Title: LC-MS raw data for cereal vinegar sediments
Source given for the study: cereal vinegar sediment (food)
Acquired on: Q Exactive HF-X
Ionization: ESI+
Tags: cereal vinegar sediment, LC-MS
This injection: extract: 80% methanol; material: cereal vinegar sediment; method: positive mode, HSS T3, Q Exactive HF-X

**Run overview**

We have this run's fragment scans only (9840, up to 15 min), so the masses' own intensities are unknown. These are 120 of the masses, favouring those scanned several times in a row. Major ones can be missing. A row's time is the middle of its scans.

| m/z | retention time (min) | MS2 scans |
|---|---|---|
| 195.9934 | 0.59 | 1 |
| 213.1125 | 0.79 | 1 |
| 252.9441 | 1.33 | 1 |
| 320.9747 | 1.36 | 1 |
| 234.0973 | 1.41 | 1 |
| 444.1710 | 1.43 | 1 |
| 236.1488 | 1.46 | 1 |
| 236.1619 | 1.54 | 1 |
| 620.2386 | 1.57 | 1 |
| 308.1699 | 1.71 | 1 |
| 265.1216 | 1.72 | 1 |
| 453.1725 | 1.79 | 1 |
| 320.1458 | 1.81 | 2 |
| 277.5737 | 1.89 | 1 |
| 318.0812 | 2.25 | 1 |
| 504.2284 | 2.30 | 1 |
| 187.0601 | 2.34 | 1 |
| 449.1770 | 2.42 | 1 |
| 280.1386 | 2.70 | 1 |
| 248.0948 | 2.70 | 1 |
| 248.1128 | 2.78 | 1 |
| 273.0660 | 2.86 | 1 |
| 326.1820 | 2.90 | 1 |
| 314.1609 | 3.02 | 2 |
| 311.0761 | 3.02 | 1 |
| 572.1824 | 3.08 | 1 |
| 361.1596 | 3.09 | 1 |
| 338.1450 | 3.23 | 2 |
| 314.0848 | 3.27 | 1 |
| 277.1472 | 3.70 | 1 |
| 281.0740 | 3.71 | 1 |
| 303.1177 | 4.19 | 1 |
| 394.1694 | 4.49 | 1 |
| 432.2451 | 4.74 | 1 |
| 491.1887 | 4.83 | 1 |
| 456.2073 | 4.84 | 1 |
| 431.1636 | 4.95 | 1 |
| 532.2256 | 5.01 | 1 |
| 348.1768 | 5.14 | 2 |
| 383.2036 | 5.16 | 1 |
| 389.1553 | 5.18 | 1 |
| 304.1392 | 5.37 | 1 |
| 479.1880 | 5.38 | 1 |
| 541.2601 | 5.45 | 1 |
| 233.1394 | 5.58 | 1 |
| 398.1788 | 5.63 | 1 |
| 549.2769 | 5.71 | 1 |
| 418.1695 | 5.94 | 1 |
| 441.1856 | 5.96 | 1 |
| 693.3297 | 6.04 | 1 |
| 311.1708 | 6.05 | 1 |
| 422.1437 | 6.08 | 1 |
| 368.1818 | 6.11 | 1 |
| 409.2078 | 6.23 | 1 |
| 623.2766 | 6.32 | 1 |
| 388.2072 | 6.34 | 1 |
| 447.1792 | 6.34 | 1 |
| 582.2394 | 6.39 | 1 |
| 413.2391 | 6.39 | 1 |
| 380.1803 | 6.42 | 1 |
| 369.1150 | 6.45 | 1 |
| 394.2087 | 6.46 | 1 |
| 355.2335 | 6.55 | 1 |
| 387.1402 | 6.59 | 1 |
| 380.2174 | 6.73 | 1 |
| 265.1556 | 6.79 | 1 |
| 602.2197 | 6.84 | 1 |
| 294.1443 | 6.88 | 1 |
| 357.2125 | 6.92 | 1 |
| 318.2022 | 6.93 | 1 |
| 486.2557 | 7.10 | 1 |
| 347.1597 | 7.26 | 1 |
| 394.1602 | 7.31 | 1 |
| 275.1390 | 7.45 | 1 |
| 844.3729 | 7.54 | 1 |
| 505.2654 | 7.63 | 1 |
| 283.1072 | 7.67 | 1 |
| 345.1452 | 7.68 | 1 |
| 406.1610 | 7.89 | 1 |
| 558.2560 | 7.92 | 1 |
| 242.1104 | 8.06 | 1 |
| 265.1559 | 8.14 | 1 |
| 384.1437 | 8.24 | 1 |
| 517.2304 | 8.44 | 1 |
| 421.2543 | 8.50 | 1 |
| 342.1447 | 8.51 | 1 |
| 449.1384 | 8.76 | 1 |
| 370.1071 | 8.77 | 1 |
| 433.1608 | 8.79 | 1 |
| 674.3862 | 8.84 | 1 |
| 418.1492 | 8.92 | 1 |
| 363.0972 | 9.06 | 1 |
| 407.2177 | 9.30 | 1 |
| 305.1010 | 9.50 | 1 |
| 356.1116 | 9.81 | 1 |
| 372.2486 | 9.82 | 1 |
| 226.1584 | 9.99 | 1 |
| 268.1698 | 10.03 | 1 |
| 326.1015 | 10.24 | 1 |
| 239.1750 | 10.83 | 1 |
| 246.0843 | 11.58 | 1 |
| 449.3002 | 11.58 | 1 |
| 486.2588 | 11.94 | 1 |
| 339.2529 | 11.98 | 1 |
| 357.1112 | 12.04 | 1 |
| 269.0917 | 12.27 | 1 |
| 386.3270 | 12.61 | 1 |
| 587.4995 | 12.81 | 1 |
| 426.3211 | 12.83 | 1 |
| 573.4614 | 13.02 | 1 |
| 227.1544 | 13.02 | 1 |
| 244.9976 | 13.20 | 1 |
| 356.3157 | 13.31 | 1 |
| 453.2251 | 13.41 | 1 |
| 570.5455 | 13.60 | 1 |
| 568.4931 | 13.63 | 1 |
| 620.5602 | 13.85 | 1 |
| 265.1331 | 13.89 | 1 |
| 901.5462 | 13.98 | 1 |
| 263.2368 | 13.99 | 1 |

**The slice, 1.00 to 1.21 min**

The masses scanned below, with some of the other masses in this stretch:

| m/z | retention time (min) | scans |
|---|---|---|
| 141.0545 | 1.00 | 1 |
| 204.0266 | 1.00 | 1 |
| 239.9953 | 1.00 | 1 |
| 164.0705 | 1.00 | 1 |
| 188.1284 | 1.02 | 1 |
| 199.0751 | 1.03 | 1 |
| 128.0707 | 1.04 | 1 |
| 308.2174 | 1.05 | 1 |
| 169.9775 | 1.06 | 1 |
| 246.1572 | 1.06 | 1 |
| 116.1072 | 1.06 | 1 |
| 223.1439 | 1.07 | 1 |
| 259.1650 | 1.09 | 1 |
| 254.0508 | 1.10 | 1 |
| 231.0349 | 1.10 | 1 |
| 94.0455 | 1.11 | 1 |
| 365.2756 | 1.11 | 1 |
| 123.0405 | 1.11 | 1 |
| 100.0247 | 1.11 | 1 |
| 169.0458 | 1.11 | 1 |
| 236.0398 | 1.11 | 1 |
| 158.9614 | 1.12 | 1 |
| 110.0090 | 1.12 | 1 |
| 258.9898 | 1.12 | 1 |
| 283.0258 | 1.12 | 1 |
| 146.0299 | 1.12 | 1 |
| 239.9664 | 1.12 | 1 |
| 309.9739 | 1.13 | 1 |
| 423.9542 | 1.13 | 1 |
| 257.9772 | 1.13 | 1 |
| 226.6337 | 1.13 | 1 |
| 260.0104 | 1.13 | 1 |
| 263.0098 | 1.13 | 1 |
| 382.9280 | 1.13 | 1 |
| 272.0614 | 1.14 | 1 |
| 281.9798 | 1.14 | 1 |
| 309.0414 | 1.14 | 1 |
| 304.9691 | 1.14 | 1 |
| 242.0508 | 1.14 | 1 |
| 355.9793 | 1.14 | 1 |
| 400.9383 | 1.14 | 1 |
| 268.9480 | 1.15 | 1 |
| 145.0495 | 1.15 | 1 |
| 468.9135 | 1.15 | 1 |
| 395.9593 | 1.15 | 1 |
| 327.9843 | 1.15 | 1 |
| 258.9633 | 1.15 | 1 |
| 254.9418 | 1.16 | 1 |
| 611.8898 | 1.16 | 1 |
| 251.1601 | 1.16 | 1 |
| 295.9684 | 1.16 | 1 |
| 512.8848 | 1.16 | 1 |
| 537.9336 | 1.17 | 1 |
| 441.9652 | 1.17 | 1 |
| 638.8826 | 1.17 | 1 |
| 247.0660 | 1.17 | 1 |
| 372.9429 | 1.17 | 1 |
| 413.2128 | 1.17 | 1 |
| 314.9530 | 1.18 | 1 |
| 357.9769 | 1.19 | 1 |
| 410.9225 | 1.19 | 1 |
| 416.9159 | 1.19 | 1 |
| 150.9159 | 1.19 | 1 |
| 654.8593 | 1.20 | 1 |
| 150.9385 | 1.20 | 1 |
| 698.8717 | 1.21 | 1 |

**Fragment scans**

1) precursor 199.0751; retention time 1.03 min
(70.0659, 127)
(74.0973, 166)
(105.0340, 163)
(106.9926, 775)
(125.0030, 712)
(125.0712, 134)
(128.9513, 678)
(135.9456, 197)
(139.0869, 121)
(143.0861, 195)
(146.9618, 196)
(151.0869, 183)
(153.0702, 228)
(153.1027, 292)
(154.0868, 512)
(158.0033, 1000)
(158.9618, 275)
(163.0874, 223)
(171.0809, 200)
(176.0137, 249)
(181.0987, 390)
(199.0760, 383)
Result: Mass differences fit CO to 171.0809, CH2O2 to 153.0702. Fragments with one fitting formula: 143.0861 C11H11+, 74.0973 C4H12N+, 70.0659 C4H8N+. Formula: undetermined. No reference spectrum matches.

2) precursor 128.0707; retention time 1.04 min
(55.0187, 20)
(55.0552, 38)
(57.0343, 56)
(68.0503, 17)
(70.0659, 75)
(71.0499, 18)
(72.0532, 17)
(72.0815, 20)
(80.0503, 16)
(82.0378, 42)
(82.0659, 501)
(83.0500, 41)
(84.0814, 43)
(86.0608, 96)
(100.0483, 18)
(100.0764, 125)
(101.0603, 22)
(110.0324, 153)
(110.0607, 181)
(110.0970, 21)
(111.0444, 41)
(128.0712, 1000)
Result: Composition C6H10NO2+; not identified further.
Fragment ions:
  128.0712: precursor
  111.0444: C6H7O2+ (loss of NH3)
  110.0607: C6H8NO+ (loss of H2O)
  101.0603: C5H9O2+ (loss of HCN)
  100.0764: C5H10NO+ (loss of CO)
  86.0608: C4H8NO+ (loss of C2H2O)
  84.0814: C5H10N+ (loss of CO2)
  83.0500: C5H7O+ (loss of CH3NO)
  82.0659: C5H8N+ (loss of CH2O2)
  72.0815: C4H10N+ (loss of C2O2)
  70.0659: C4H8N+ (loss of C2H2O2)
  57.0343: C3H5O+ (loss of C3H5NO)
  55.0552: C4H7+ (loss of C2H3NO2)
  55.0187: C3H3O+ (loss of C3H7NO)

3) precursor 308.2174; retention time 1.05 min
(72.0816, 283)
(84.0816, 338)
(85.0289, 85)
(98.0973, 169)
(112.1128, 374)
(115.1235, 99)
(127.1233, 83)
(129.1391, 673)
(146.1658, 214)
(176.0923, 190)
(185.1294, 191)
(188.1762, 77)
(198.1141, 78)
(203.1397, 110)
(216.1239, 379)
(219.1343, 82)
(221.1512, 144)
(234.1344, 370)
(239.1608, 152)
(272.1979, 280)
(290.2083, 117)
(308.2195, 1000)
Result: Ion C13H30N3O5+, likely [M+H]+ of C13H29N3O5; structure open. Likely class: Organooxygen compounds.
Fragment ions:
  308.2195: precursor
  290.2083: C13H28N3O4+ (loss of H2O)
  272.1979: C13H26N3O3+ (loss of 2 H2O)
  239.1608: C9H23N2O5+ (loss of C4H7N)
  234.1344: C10H20NO5+ (loss of C3H10N2)
  221.1512: C9H21N2O4+ (loss of C4H9NO)
  219.1343: C9H19N2O4+ (loss of C4H11NO)
  216.1239: C10H18NO4+
  203.1397: C9H19N2O3+ (loss of C4H11NO2)
  198.1141: C10H16NO3+
  188.1762: C9H22N3O+ (loss of C4H8O4)
  176.0923: C7H14NO4+ (loss of C6H16N2O)
  146.1658: C7H20N3+ (loss of C6H10O5)
  129.1391: C7H17N2+ (loss of C6H13NO5)
  127.1233: C7H15N2+ (loss of C6H15NO5)
  115.1235: C6H15N2+ (loss of C7H15NO5)
  112.1128: C7H14N+ (loss of C6H16N2O5)
  98.0973: C6H12N+
  85.0289: C4H5O2+
  84.0816: C5H10N+
  72.0816: C4H10N+

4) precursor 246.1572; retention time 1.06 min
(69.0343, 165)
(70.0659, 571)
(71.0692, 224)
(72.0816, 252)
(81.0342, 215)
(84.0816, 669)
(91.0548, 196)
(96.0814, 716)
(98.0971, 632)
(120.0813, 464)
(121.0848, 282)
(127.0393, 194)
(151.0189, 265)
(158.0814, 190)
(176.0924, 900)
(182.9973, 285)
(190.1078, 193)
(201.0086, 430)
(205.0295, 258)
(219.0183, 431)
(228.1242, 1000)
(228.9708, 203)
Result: Fragments with one fitting formula: 120.0813 C8H10N+, 98.0971 C6H12N+, 96.0814 C6H10N+, 91.0548 C7H7+, 84.0816 C5H10N+, 81.0342 C5H5O+, 72.0816 C4H10N+, 70.0659 C4H8N+, 69.0343 C4H5O+. Possible markers: 120.0813 (phenylalanine immonium), 91.0548 (benzyl or tropylium), 84.0816 (lysine or pipecolate immonium). Ranked ion formulas (unconfirmed): C12H21N3NaO+ 0.11. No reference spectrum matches.

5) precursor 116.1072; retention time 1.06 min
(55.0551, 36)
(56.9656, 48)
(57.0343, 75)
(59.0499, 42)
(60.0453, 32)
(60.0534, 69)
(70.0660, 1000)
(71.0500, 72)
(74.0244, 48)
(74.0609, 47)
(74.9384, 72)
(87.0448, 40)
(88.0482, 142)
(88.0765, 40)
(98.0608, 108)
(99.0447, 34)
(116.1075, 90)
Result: Composition C6H14NO+; not identified further.
Fragment ions:
  116.1075: precursor
  88.0765: C4H10NO+ (loss of C2H4)
  74.0609: C3H8NO+ (loss of C3H6)
  71.0500: C4H7O+ (loss of C2H7N)
  70.0660: C4H8N+ (loss of C2H6O)
  59.0499: C3H7O+ (loss of C3H7N)
  57.0343: C3H5O+ (loss of C3H9N)

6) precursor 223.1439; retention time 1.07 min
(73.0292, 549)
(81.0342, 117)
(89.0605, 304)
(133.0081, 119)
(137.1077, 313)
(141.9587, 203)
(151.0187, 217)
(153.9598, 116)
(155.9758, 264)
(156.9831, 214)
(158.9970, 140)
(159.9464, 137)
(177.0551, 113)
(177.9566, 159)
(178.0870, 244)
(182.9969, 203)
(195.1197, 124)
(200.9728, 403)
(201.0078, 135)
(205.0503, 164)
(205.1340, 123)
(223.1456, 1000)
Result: Ion formula probably C12H19N2O2+.

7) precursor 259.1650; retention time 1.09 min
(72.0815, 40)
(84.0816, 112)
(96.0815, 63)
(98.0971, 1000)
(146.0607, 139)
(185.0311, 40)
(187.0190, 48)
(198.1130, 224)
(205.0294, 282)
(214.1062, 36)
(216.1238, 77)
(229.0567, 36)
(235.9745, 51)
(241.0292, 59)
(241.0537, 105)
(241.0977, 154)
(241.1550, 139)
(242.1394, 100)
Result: Ion formula probably C12H23N2O4+.
Fragment ions:
  242.1394: C12H20NO4+ (loss of NH3)
  241.1550: C12H21N2O3+ (loss of H2O)
  216.1238: C10H18NO4+ (loss of C2H5N)
  198.1130: C10H16NO3+ (loss of C2H7NO)
  146.0607: C9H8NO+
  98.0971: C6H12N+ (loss of C6H11NO4)
  96.0815: C6H10N+ (loss of C6H13NO4)
  84.0816: C5H10N+ (loss of C7H13NO4)

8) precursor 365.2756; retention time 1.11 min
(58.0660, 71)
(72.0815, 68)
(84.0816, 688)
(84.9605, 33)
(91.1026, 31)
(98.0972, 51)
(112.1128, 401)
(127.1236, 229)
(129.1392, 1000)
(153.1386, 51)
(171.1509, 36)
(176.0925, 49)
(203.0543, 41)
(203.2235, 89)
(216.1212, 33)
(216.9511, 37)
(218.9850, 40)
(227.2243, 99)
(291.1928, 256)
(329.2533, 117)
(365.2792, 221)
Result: Ion C16H37N4O5+, likely [M+H]+ of C16H36N4O5; structure open.
Fragment ions:
  365.2792: precursor
  291.1928: C13H27N2O5+ (loss of C3H10N2)
  227.2243: C12H27N4+ (loss of C4H10O5)
  203.2235: C10H27N4+ (loss of C6H10O5)
  176.0925: C7H14NO4+ (loss of C9H23N3O)
  153.1386: C9H17N2+
  129.1392: C7H17N2+
  127.1236: C7H15N2+
  112.1128: C7H14N+
  98.0972: C6H12N+
  84.0816: C5H10N+
  72.0815: C4H10N+
  58.0660: C3H8N+

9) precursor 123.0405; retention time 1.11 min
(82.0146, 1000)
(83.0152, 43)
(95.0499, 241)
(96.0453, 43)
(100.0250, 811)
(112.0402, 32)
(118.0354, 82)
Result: Probably not a sample metabolite as such: magnesium adduct ion, MgC4H7N2O+.

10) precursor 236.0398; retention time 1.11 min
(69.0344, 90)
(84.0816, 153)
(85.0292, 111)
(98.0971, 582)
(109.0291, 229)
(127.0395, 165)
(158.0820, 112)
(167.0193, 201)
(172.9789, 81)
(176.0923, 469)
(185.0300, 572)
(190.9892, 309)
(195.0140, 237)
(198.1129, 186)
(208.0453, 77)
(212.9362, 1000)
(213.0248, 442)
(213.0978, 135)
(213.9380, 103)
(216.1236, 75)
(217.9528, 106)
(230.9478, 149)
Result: Fragments with one fitting formula: 109.0291 C6H5O2+, 85.0292 C4H5O2+. Formula: undetermined. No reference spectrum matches.

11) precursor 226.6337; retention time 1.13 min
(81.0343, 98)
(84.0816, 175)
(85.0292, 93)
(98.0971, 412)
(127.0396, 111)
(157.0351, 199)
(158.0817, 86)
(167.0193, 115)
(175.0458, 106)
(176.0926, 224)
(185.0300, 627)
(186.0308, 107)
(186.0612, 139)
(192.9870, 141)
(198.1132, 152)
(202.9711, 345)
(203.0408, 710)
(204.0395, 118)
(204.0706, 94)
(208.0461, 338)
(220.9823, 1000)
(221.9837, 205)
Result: Formula: undetermined. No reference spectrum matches.

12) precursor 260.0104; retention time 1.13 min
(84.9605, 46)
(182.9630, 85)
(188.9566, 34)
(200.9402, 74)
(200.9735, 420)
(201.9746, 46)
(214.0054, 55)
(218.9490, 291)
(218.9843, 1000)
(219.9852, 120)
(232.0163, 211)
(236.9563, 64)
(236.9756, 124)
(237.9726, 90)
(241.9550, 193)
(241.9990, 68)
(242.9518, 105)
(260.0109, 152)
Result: Likely inorganic or metal-containing ion.

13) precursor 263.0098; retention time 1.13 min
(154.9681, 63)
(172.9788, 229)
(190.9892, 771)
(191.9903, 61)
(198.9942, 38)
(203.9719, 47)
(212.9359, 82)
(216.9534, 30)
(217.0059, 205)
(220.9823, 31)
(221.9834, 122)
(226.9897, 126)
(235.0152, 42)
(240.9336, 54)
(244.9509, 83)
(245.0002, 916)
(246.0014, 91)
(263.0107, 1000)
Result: Mass differences fit H2O to 245.0002, 2 H2O to 226.9897, CH2O2 to 217.0059. Ranked ion formulas (unconfirmed): C8H9Cl2N4O2+ 0.17. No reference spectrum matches.

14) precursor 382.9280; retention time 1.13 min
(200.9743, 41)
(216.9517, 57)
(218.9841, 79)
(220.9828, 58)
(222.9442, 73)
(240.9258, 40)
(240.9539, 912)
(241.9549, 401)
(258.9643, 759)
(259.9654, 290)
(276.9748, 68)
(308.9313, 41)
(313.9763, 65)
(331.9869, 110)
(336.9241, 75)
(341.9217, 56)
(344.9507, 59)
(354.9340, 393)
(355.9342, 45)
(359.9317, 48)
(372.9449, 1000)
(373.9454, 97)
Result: Likely inorganic or metal-containing ion.

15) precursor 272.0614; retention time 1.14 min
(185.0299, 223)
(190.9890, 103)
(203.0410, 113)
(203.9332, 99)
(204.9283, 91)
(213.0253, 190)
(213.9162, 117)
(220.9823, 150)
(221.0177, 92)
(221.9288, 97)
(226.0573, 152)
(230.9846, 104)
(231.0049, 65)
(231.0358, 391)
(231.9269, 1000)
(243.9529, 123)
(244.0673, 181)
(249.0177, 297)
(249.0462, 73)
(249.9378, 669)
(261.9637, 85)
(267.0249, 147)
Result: Mass differences fit CO to 244.0673, CH2O2 to 226.0573. Formula: undetermined. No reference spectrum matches.

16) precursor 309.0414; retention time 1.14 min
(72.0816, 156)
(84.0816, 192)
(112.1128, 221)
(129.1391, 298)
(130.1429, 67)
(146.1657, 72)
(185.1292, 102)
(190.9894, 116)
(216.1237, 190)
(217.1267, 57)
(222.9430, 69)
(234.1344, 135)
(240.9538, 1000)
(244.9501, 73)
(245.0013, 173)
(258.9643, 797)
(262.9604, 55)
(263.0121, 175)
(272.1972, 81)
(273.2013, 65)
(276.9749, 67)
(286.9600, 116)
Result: Fragments with one fitting formula: 84.0816 C5H10N+, 72.0816 C4H10N+. Possible markers: 84.0816 (lysine or pipecolate immonium). Formula: undetermined. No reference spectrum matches.

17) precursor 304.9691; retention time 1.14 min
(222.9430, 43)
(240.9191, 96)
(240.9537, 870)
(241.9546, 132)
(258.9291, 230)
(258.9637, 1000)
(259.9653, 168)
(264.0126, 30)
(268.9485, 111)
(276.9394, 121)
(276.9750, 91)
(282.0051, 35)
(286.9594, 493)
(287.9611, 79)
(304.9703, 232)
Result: Likely inorganic or metal-containing ion.

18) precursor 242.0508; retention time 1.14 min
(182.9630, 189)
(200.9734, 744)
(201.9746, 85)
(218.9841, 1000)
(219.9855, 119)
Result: Likely inorganic or metal-containing ion.

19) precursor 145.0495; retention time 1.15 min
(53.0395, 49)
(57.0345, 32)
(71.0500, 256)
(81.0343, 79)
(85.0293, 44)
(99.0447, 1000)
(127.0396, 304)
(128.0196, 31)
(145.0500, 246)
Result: Composition C6H9O4+; not identified further.
Fragment ions:
  145.0500: precursor
  127.0396: C6H7O3+ (loss of H2O)
  99.0447: C5H7O2+ (loss of CH2O2)
  85.0293: C4H5O2+ (loss of C2H4O2)
  81.0343: C5H5O+ (loss of CH2O2 + H2O)
  71.0500: C4H7O+ (loss of C2H2O3)
  53.0395: C4H5+ (loss of C2H4O4)

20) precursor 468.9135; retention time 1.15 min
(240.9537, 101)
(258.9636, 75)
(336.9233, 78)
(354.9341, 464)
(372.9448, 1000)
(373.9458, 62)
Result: Likely inorganic or metal-containing ion.

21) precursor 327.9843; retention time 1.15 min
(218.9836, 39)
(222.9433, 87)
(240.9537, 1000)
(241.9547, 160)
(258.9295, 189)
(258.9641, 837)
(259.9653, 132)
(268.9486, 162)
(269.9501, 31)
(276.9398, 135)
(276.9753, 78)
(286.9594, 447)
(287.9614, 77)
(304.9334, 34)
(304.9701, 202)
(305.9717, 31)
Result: Formula: undetermined. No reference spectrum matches.

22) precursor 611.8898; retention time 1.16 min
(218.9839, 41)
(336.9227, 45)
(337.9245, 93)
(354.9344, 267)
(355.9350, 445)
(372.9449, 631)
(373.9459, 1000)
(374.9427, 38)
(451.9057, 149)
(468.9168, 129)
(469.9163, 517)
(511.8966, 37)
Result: Likely inorganic or metal-containing ion.

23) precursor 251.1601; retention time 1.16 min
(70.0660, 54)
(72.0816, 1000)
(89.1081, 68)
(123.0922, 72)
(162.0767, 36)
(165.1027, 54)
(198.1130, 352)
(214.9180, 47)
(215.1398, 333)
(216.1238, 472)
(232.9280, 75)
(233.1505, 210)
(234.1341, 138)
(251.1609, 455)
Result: Ion C10H23N2O5+, likely [M+H]+ of C10H22N2O5; structure open. Likely class: Organooxygen compounds.
Fragment ions:
  251.1609: precursor
  234.1341: C10H20NO5+ (loss of NH3)
  233.1505: C10H21N2O4+ (loss of H2O)
  216.1238: C10H18NO4+ (loss of H2O + NH3)
  215.1398: C10H19N2O3+ (loss of 2 H2O)
  198.1130: C10H16NO3+ (loss of 2 H2O + NH3)
  165.1027: C9H13N2O+
  123.0922: C7H11N2+
  89.1081: C4H13N2+ (loss of C6H10O5)
  72.0816: C4H10N+ (loss of C6H13NO5)
  70.0660: C4H8N+ (loss of C6H15NO5)
Candidates for C10H22N2O5 [M+H]+, with the chance of each:
  NCCCCNCC(=O)C(O)C(O)C(O)CO (in silico) 0.05
  NCCCCNC1C(O)OC(CO)C(O)C1O (in silico) 0.04
  NCCCCNCC1(O)OC(CO)C(O)C1O (in silico) 0.04
  NCCCCNC(C=O)C(O)C(O)C(O)CO (in silico) 0.03
  none of these 0.84

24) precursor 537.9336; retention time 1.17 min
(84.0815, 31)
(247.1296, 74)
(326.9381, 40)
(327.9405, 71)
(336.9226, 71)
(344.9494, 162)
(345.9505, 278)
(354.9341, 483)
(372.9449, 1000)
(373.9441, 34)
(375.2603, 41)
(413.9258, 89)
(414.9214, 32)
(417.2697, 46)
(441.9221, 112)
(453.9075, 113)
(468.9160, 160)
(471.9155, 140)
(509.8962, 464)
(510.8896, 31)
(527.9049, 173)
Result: Likely inorganic or metal-containing ion.

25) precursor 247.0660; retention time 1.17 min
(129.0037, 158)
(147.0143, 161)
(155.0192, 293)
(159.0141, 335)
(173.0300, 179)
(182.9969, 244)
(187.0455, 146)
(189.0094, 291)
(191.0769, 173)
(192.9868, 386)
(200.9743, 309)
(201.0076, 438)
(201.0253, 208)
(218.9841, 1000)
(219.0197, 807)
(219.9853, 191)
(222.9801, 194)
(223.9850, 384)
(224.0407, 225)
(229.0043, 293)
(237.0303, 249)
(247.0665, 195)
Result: Mass differences fit C2H6O to 201.0253, C2H4O2 to 187.0455. Formula: undetermined. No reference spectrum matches.

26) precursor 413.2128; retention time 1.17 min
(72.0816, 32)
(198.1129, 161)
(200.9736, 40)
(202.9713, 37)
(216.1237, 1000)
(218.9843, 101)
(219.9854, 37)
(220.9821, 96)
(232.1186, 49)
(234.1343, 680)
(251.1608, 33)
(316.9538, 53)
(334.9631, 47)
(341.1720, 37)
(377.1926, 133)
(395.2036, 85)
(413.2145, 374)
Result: Ion C16H33N2O10+, likely [M+H]+ of C16H32N2O10; structure open. Likely class: Organooxygen compounds.
Fragment ions:
  413.2145: precursor
  395.2036: C16H31N2O9+ (loss of H2O)
  377.1926: C16H29N2O8+ (loss of 2 H2O)
  234.1343: C10H20NO5+ (loss of C6H13NO5)
  232.1186: C10H18NO5+ (loss of C6H15NO5)
  216.1237: C10H18NO4+ (loss of C6H15NO6)
  198.1129: C10H16NO3+
Candidates for C16H32N2O10 [M+H]+, with the chance of each:
  O=C(CNCCCCNCC(=O)C(O)C(O)C(O)CO)C(O)C(O)C(O)CO (in silico) 0.06
  OC1COC(O)(CNCCCCNCC2(O)OCC(O)C(O)C2O)C(O)C1O (in silico) 0.05
  none of these 0.89

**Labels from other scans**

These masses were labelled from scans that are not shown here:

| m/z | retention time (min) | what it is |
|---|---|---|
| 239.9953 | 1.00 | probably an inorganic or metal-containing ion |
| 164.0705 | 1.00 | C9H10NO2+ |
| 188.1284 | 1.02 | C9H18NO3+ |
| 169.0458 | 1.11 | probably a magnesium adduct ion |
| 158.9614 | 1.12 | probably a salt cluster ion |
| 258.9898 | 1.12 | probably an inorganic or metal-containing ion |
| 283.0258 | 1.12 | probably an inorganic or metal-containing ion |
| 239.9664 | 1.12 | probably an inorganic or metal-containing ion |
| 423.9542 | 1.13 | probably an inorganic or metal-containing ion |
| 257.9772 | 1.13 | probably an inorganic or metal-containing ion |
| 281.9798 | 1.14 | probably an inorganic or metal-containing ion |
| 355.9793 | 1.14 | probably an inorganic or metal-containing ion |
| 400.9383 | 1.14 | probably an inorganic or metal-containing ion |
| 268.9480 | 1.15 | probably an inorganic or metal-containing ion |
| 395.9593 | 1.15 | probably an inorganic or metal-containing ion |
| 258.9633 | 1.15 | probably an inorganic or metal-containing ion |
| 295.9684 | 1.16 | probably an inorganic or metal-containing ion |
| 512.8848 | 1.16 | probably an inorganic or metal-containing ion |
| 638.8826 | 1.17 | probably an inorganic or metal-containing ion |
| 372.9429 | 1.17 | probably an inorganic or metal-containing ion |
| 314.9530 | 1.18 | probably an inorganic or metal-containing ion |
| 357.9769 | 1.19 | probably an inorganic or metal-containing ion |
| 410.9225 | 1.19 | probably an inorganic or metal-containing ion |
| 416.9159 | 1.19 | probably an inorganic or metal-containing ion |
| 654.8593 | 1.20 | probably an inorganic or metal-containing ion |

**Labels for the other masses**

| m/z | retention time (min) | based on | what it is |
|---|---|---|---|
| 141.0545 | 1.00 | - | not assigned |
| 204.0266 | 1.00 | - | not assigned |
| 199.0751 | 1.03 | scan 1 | not assigned |
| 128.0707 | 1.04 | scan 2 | C6H10NO2+ |
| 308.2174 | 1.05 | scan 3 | probably C13H29N3O5 [M+H]+ |
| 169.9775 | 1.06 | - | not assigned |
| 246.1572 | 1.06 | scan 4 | not assigned |
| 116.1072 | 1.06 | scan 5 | C6H14NO+ |
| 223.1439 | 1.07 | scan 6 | tentatively C12H19N2O2+ |
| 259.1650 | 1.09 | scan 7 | tentatively C12H23N2O4+ |
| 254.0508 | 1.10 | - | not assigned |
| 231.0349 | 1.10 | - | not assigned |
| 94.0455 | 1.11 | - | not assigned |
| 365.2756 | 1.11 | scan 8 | probably C16H36N4O5 [M+H]+ |
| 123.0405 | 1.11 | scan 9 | probably a magnesium adduct ion |
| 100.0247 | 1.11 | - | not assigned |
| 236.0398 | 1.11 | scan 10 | not assigned |
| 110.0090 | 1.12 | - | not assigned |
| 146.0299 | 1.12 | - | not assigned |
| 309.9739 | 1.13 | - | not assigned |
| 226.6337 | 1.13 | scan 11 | not assigned |
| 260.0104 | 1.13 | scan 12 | probably an inorganic or metal-containing ion |
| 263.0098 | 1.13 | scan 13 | not assigned |
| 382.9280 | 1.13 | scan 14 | probably an inorganic or metal-containing ion |
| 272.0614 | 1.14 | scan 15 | not assigned |
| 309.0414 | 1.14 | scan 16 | not assigned |
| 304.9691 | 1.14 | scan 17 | probably an inorganic or metal-containing ion |
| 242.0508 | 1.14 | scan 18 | probably an inorganic or metal-containing ion |
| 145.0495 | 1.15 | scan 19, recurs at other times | C6H9O4+ (perhaps background, or a peak's tail) |
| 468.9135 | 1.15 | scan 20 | probably an inorganic or metal-containing ion |
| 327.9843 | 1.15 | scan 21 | not assigned |
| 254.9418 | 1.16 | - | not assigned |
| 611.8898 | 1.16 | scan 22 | probably an inorganic or metal-containing ion |
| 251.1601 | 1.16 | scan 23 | probably C10H22N2O5 [M+H]+ |
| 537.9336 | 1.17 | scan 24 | probably an inorganic or metal-containing ion |
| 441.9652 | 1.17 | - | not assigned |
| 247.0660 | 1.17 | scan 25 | not assigned |
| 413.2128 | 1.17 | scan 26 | probably C16H32N2O10 [M+H]+ |
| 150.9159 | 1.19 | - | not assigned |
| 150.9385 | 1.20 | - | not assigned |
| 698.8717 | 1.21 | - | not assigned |